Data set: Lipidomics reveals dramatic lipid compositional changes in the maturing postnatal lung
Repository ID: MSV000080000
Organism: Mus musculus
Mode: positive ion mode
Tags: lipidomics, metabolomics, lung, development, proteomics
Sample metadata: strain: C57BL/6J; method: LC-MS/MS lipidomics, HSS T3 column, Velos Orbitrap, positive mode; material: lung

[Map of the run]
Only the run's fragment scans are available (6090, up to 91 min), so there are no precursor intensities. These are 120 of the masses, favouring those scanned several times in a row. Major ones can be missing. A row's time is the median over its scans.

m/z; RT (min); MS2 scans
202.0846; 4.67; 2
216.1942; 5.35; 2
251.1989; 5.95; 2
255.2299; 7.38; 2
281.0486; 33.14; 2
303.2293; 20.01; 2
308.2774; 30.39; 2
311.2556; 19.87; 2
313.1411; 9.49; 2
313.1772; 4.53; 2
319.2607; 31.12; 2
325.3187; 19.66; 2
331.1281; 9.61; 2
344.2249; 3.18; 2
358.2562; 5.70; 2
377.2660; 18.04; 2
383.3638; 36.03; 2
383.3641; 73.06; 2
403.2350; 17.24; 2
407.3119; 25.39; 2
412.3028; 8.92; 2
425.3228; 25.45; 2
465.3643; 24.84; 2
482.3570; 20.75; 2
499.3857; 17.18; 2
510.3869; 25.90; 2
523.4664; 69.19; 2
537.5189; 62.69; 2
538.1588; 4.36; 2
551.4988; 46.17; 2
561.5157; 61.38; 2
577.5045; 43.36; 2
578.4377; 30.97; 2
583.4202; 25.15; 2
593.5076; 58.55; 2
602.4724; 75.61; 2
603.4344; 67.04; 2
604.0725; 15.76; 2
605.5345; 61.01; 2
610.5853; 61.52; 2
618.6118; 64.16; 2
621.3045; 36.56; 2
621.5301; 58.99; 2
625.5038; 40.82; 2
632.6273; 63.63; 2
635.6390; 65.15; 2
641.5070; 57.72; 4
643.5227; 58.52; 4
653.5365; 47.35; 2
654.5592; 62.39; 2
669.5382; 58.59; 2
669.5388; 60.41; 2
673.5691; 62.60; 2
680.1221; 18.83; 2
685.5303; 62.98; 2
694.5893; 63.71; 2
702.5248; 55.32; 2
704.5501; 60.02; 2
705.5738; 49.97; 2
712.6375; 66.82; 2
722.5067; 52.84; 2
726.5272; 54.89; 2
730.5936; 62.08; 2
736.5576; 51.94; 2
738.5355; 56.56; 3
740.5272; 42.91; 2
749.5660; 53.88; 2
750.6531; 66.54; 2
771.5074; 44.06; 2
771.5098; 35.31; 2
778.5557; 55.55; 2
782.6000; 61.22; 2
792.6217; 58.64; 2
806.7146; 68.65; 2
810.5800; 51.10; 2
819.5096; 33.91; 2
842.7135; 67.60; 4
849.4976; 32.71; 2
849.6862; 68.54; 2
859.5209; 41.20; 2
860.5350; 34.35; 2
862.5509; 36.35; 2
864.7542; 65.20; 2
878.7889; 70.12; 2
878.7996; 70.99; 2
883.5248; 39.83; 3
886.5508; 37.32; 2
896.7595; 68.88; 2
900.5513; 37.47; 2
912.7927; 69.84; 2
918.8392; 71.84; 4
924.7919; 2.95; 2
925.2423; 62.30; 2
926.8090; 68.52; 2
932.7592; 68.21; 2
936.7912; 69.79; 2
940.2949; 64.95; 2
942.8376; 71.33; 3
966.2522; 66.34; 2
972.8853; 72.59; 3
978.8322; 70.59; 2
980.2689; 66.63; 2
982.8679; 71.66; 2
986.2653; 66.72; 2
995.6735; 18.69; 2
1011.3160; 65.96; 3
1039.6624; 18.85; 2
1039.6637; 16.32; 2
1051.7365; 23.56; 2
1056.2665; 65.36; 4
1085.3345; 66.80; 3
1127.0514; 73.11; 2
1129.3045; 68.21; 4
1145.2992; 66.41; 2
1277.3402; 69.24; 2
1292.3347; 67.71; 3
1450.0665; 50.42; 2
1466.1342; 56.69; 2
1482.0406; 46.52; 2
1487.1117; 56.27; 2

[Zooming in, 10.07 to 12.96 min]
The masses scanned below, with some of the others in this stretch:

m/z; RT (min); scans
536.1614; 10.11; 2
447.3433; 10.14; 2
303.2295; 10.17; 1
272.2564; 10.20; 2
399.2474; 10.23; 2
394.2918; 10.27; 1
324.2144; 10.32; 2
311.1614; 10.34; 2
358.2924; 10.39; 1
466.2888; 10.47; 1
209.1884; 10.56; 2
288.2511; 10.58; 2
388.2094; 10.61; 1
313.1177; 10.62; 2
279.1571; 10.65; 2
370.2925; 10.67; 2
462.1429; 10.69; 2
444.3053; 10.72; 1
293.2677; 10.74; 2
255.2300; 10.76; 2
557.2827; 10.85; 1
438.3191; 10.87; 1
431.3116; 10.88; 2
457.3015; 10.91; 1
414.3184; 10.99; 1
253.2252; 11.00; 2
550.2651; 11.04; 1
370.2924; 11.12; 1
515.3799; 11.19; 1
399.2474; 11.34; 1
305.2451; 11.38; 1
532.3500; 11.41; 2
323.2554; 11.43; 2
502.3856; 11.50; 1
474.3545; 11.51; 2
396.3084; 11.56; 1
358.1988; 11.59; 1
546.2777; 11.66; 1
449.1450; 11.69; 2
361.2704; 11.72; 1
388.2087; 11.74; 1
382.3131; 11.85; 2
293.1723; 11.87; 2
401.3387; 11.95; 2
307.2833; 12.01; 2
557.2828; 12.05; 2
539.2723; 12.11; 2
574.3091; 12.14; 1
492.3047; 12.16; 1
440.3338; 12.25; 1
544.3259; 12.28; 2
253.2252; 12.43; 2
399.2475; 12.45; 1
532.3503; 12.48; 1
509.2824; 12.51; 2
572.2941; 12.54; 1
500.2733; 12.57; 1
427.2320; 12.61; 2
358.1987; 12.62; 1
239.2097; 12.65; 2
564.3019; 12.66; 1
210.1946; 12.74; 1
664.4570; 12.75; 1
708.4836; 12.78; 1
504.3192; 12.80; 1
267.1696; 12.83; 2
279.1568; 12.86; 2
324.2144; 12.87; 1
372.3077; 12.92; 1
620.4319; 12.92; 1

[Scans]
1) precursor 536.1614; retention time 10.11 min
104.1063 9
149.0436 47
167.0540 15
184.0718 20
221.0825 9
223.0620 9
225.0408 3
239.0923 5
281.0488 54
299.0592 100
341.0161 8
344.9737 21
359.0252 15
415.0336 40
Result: Fragments with one fitting formula: 149.0436 C5H9O5+, 104.1063 C5H14NO+. No formula scored well. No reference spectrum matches.

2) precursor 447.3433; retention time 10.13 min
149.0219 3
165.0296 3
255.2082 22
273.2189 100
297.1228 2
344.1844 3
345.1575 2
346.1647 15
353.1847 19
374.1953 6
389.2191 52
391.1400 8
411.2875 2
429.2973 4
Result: Tentative composition C28H47O4+. This spectrum alone may not be enough to confirm it.

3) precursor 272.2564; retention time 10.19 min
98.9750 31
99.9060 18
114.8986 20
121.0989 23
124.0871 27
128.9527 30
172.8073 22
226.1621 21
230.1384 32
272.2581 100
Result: Tentative composition C16H34NO2+.

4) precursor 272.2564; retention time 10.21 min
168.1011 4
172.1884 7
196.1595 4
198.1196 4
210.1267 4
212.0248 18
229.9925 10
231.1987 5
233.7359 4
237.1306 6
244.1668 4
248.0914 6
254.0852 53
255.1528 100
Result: Tentative composition C16H34NO2+. Some main peaks are unassigned, so the spectrum may be mixed.

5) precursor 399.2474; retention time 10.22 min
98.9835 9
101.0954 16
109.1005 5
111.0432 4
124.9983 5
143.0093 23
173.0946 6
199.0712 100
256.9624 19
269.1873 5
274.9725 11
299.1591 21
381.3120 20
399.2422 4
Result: Assigned product ions: 299.1591 C12H28O6P+, 199.0712 C6H16O5P+, 143.0093 C2H8O5P+, 101.0954 C6H13O+. [M+H]+ of C18H39O7P; probably Tri(butoxyethyl)phosphate, CCCCOCCOP(=O)(OCCOCCCC)OCCOCCCC or a near isomer. Class: Organic phosphoric acids and derivatives.
Chance of each structure for C18H39O7P [M+H]+:
- Tri(butoxyethyl)phosphate, CCCCOCCOP(=O)(OCCOCCCC)OCCOCCCC (44%)
- none of these (56%)

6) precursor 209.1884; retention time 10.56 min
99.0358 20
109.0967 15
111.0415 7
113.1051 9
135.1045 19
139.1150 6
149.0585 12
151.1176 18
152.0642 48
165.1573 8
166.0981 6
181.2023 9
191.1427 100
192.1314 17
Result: Ion formula C14H25O+; adduct and structure open. This scan alone may not settle the call. Some main peaks are unassigned, so the spectrum may be mixed.

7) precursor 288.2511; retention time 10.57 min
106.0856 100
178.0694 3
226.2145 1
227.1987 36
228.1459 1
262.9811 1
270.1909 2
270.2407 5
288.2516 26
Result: Fragments: 270.2407 C16H32NO2+, 227.1987 C14H27O2+, 106.0856 C4H12NO2+. [M+H]+ of C16H33NO3; probably Lauryl diethanolamide, CCCCCCCCCCCC(=O)N(CCO)CCO or a near isomer. Class: Fatty Acyls.
Chance of each structure for C16H33NO3 [M+H]+:
- Lauryl diethanolamide, CCCCCCCCCCCC(=O)N(CCO)CCO (43%)
- none of these (57%)

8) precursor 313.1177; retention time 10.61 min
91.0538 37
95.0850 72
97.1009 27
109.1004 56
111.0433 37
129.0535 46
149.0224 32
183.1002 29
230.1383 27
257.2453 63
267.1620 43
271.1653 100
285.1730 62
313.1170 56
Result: Fragments with one fitting formula: 129.0535 C6H9O3+, 111.0433 C6H7O2+, 109.1004 C8H13+, 95.0850 C7H11+, 91.0538 C7H7+. No formula scored well. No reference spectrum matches.

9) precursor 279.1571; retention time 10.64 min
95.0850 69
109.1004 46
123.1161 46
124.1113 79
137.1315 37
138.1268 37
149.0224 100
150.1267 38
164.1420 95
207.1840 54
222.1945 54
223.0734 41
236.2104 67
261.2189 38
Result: Assigned product ions: 149.0224 C8H5O3+, 137.1315 C10H17+, 123.1161 C9H15+, 109.1004 C8H13+, 95.0850 C7H11+. Tentative composition C16H23O4+.

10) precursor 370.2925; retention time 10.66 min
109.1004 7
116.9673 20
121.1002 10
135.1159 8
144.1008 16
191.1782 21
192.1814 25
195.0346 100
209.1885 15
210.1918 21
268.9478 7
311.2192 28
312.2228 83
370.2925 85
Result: Losses from the precursor: C3H9N to 311.2192. Assigned product ions: 311.2192 C18H31O4+, 191.1782 C14H23+. Tentative composition C21H40NO4+. Some main peaks are unassigned, so the spectrum may be mixed.

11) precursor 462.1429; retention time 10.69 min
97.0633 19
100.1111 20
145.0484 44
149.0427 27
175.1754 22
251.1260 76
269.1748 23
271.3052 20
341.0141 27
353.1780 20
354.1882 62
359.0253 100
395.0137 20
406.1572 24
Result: Fragments with one fitting formula: 100.1111 C6H14N+. No formula scored well. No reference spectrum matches.

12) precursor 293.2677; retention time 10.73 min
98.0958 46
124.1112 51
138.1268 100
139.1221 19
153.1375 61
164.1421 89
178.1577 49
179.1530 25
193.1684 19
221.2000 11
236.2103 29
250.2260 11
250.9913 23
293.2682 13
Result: Assigned product ions: 164.1421 C11H18N+, 153.1375 C9H17N2+, 138.1268 C9H16N+. Likely formula C17H32N4 ([M+H]+, ion C17H33N4+).

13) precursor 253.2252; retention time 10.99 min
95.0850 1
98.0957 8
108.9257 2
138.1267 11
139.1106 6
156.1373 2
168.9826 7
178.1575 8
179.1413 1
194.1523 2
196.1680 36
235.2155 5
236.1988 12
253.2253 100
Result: Ion formula C15H29N2O+; adduct and structure open.

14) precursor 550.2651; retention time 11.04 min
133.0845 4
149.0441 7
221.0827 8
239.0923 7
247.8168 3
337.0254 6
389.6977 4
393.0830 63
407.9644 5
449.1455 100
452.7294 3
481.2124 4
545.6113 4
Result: Tentative formulas, best first: C34H36N3O4+, score 0.34. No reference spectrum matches.

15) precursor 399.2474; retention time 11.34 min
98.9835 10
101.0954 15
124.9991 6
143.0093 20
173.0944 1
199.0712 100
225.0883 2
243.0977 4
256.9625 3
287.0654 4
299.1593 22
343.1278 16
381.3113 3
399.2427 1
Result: Assigned ions: 299.1593 C12H28O6P+, 199.0712 C6H16O5P+, 143.0093 C2H8O5P+. [M+H]+ of C18H39O7P. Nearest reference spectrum Tri(butoxyethyl)phosphate, O(CCCC)CCOP(=O)(OCCOCCCC)OCCOCCCC; the fit is partial, so an isomer is as likely. (Organic phosphoric acids and derivatives)

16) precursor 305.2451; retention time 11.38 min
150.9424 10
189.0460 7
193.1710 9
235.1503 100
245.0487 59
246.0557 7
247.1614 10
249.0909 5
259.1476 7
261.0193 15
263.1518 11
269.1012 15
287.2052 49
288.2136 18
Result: Tentative composition C20H33O2+. Some main peaks are unassigned, so the spectrum may be mixed.

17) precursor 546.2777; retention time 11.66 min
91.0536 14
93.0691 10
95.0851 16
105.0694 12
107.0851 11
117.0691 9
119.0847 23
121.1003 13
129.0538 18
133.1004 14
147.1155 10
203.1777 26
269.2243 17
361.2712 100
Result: Assigned product ions: 361.2712 C23H37O3+, 203.1777 C15H23+, 119.0847 C9H11+. Ion formula C26H45NO9P+; adduct and structure open. Class: Glycerophospholipids.

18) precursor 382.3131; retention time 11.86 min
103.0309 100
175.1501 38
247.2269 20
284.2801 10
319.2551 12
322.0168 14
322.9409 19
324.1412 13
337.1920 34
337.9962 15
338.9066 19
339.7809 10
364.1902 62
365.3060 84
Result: No formula scored well. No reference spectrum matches.

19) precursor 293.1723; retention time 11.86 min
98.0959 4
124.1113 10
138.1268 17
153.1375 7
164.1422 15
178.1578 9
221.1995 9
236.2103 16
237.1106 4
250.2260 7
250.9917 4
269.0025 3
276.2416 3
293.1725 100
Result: Losses from the precursor: C4H8 to 237.1106. Tentative composition C17H25O4+. This spectrum alone may not be enough to confirm it.

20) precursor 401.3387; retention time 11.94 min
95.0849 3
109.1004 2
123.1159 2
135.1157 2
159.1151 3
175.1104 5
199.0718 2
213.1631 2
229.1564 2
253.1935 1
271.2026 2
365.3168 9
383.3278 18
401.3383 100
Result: Fragment formulas: 383.3278 C27H43O+, 365.3168 C27H41+. Ion formula C27H45O2+; adduct and structure open. Class: Steroids and steroid derivatives.

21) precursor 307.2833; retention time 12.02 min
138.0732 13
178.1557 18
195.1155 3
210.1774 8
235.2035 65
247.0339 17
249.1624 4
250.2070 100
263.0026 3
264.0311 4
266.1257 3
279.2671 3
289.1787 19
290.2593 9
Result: Ion formula C18H35N4+; adduct and structure open. This scan alone may not settle the call. Some main peaks are unassigned, so the spectrum may be mixed.

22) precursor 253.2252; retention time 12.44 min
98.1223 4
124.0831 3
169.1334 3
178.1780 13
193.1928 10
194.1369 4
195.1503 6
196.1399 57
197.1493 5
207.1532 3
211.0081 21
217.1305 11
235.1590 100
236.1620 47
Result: Ion formula C15H29N2O+; adduct and structure open. This scan alone may not settle the call. Some main peaks are unassigned, so the spectrum may be mixed.

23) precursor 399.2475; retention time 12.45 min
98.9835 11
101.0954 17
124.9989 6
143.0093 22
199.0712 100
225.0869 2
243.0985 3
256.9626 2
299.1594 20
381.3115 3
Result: Peaks explained: 199.0712 C6H16O5P+, 143.0093 C2H8O5P+. Tentative: Tri(butoxyethyl)phosphate (C18H39O7P, [M+H]+), CCCCOCCOP(=O)(OCCOCCCC)OCCOCCCC, or a close isomer. Compound class: Organic phosphoric acids and derivatives.

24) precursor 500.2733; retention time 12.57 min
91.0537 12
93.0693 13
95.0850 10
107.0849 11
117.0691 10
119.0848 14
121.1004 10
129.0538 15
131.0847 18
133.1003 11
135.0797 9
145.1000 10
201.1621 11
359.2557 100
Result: Peaks explained: 359.2557 C23H35O3+, 131.0847 C10H11+, 129.0538 C6H9O3+, 119.0848 C9H11+, 93.0693 C7H9+, 91.0537 C7H7+. Ion formula C25H43NO7P+; adduct and structure open. Class: Glycerophospholipids.

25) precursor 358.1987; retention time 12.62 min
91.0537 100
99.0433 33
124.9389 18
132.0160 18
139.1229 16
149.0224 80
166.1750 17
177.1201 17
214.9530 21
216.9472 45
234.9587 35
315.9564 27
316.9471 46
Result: Tentative composition C21H28NO4+.

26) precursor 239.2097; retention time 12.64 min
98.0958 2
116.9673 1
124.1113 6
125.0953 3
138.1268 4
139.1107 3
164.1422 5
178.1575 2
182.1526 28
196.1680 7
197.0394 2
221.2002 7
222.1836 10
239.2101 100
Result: Assigned product ions: 222.1836 C14H24NO+, 221.2002 C14H25N2+, 196.1680 C12H22NO+, 182.1526 C11H20NO+, 164.1422 C11H18N+, 124.1113 C8H14N+. Likely formula C14H26N2O ([M+H]+, ion C14H27N2O+).

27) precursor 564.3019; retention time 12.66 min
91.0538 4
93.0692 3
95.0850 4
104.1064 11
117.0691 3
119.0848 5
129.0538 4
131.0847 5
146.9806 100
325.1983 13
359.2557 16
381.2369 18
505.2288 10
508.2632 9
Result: Losses from the precursor: C3H9N to 505.2288. Probably LPC 20:5, C28H48NO7P, as [M+Na]+.

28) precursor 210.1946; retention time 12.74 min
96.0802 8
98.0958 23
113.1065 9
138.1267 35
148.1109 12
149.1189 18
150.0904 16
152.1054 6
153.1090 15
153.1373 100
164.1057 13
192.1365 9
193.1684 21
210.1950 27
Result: Losses from the precursor: NH3 to 193.1684. Fragment formulas: 153.1373 C9H17N2+, 138.1267 C9H16N+. Likely formula C12H23N3 ([M+H]+, ion C12H24N3+).

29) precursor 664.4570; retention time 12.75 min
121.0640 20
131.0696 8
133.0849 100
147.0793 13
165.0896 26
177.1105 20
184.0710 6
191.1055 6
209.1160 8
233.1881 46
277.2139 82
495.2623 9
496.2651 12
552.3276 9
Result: Peaks explained: 277.2139 C18H29O2+, 233.1881 C16H25O+, 165.0896 C10H13O2+, 133.0849 C6H13O3+. Likely formula C34H62O11 ([M+NH4]+, ion C34H66NO11+).
Chance of each structure for C34H62O11 [M+NH4]+:
- Oxtoxynol-10, CC(C)(C)CC(C)(C)c1ccc(OCCOCCOCCOCCOCCOCCOCCOCCOCCOCCO)cc1 (47%)
- CCCCCCCCc1ccc(OCCOCCOCCOCCOCCOCCOCCOCCOCCOCCO)cc1 (9%)
- CCCCCC(C)(C)c1ccc(OCCOCCOCCOCCOCCOCCOCCOCCOCCOCCO)cc1 (3%)
- none of these (41%)

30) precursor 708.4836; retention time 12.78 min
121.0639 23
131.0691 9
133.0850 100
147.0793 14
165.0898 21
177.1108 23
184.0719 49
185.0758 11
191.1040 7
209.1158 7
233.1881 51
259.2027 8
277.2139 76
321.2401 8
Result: Fragments with one fitting formula: 133.0850 C6H13O3+, 131.0691 C6H11O3+, 121.0639 C8H9O+. No formula scored well. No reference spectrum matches.

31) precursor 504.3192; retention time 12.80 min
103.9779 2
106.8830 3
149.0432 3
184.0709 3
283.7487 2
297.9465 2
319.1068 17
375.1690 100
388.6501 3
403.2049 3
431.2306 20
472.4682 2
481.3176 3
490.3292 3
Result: Assigned ions: 431.2306 C25H36O4P+, 375.1690 C21H28O4P+. Likely formula C29H43O4P ([M+NH4]+, ion C29H47NO4P+).
Chance of each structure for C29H43O4P [M+NH4]+:
- CC(C)(C)c1cc2c(c(C(C)(C)C)c1)OP(=O)(O)Oc1c(cc(C(C)(C)C)cc1C(C)(C)C)C2 (36%)
- none of these (64%)

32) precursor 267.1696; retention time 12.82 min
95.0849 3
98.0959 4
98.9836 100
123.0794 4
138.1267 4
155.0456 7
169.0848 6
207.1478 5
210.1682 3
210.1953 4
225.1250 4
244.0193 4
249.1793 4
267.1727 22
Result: Peaks explained: 155.0456 C4H12O4P+, 98.9836 H4O4P+. Tentatively Tributyl phosphate, CCCCOP(=O)(OCCCC)OCCCC (C12H27O4P, [M+H]+). Class: Organic phosphoric acids and derivatives.
Chance of each structure for C12H27O4P [M+H]+:
- Tributyl phosphate, CCCCOP(=O)(OCCCC)OCCCC (58%)
- Triisobutyl phosphate, CC(C)COP(=O)(OCC(C)C)OCC(C)C (6%)
- none of these (36%)

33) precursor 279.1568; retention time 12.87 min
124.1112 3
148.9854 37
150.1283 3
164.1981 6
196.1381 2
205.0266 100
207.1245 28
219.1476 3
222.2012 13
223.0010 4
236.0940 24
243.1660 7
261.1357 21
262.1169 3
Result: Tentative composition C16H23O4+. This scan alone may not settle the call. Some main peaks are unassigned, so the spectrum may be mixed.

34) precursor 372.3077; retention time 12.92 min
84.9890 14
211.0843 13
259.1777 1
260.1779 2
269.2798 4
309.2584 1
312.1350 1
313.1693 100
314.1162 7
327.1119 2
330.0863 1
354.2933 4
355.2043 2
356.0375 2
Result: Tentative composition C21H42NO4+. Some main peaks are unassigned, so the spectrum may be mixed.

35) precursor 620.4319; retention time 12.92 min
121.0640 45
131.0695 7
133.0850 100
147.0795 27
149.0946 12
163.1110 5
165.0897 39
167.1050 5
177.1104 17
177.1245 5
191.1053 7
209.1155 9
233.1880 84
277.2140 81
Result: Fragments: 277.2140 C18H29O2+, 233.1880 C16H25O+, 165.0897 C10H13O2+, 147.0795 C10H11O+, 133.0850 C6H13O3+, 121.0640 C8H9O+. Likely formula C32H58O10 ([M+NH4]+, ion C32H62NO10+). Class: Benzene and substituted derivatives.
Chance of each structure for C32H58O10 [M+NH4]+:
- Igepal CA, CC(C)(C)CC(C)(C)c1ccc(OCCOCCOCCOCCOCCOCCOCCOCCOCCO)cc1 (44%)
- CCCCCCCCc1ccc(OCCOCCOCCOCCOCCOCCOCCOCCOCCO)cc1 (14%)
- none of these (42%)

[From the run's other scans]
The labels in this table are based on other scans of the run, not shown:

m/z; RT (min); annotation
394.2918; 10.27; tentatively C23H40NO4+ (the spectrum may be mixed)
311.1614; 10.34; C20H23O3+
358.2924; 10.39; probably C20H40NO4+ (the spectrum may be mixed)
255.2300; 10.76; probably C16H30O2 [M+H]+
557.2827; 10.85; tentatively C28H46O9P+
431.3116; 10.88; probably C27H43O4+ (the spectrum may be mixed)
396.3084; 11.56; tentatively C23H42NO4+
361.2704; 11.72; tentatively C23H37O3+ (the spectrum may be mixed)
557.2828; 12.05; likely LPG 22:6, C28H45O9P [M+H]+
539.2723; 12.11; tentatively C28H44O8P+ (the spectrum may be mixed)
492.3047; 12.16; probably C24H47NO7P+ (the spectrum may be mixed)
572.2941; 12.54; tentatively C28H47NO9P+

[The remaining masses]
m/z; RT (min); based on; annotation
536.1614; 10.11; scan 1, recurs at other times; unassigned (perhaps background, or a peak's tail)
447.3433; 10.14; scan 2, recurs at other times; tentatively C28H47O4+ (perhaps background, or a peak's tail)
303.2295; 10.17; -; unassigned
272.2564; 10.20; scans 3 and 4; tentatively C16H34NO2+
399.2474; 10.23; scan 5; likely Tri(butoxyethyl)phosphate or an isomer, C18H39O7P [M+H]+, usually a lab contaminant
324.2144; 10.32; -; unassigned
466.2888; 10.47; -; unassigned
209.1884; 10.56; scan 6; probably C14H25O+ (the spectrum may be mixed)
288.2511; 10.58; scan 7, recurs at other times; likely Lauryl diethanolamide or an isomer, C16H33NO3 [M+H]+, usually a lab contaminant (perhaps background, or a peak's tail)
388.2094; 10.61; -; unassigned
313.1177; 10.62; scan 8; unassigned
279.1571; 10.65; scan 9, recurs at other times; tentatively C16H23O4+ (perhaps background, or a peak's tail)
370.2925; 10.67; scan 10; tentatively C21H40NO4+ (the spectrum may be mixed)
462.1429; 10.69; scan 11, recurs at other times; unassigned (perhaps background, or a peak's tail)
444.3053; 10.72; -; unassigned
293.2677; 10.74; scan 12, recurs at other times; probably C17H32N4 [M+H]+ (perhaps background, or a peak's tail)
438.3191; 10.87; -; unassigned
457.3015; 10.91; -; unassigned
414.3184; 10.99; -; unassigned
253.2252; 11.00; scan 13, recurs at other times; C15H29N2O+ (perhaps background, or a peak's tail)
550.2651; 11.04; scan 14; unassigned
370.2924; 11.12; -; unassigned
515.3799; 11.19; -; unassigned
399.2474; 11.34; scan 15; tentatively Tri(butoxyethyl)phosphate or an isomer, C18H39O7P [M+H]+, usually a lab contaminant
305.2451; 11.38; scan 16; tentatively C20H33O2+ (the spectrum may be mixed)
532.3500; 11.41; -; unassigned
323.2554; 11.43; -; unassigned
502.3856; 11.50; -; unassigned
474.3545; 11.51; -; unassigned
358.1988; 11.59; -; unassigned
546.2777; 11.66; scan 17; C26H45NO9P+
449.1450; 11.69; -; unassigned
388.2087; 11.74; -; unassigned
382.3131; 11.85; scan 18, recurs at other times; unassigned (perhaps background, or a peak's tail)
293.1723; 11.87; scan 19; tentatively C17H25O4+
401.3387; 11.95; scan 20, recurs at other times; C27H45O2+ (perhaps background, or a peak's tail)
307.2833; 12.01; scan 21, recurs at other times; probably C18H35N4+ (the spectrum may be mixed) (perhaps background, or a peak's tail)
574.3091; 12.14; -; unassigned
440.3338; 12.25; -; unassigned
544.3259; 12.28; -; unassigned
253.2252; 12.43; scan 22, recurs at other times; probably C15H29N2O+ (the spectrum may be mixed) (perhaps background, or a peak's tail)
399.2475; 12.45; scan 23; tentatively Tri(butoxyethyl)phosphate or an isomer, C18H39O7P [M+H]+, usually a lab contaminant
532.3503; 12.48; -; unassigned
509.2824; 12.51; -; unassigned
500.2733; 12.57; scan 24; C25H43NO7P+
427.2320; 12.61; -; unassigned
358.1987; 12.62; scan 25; tentatively C21H28NO4+
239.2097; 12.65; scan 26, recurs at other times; probably C14H26N2O [M+H]+ (perhaps background, or a peak's tail)
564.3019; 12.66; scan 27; likely LPC 20:5, C28H48NO7P [M+Na]+
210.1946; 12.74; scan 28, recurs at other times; probably C12H23N3 [M+H]+ (perhaps background, or a peak's tail)
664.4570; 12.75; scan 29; probably C34H62O11 [M+NH4]+
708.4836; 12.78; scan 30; unassigned
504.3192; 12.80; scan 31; probably C29H43O4P [M+NH4]+
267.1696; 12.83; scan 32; tentatively Tributyl phosphate, C12H27O4P [M+H]+, usually a lab contaminant
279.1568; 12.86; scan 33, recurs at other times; tentatively C16H23O4+ (the spectrum may be mixed) (perhaps background, or a peak's tail)
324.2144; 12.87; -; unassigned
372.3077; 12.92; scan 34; tentatively C21H42NO4+ (the spectrum may be mixed)
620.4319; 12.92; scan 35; probably C32H58O10 [M+NH4]+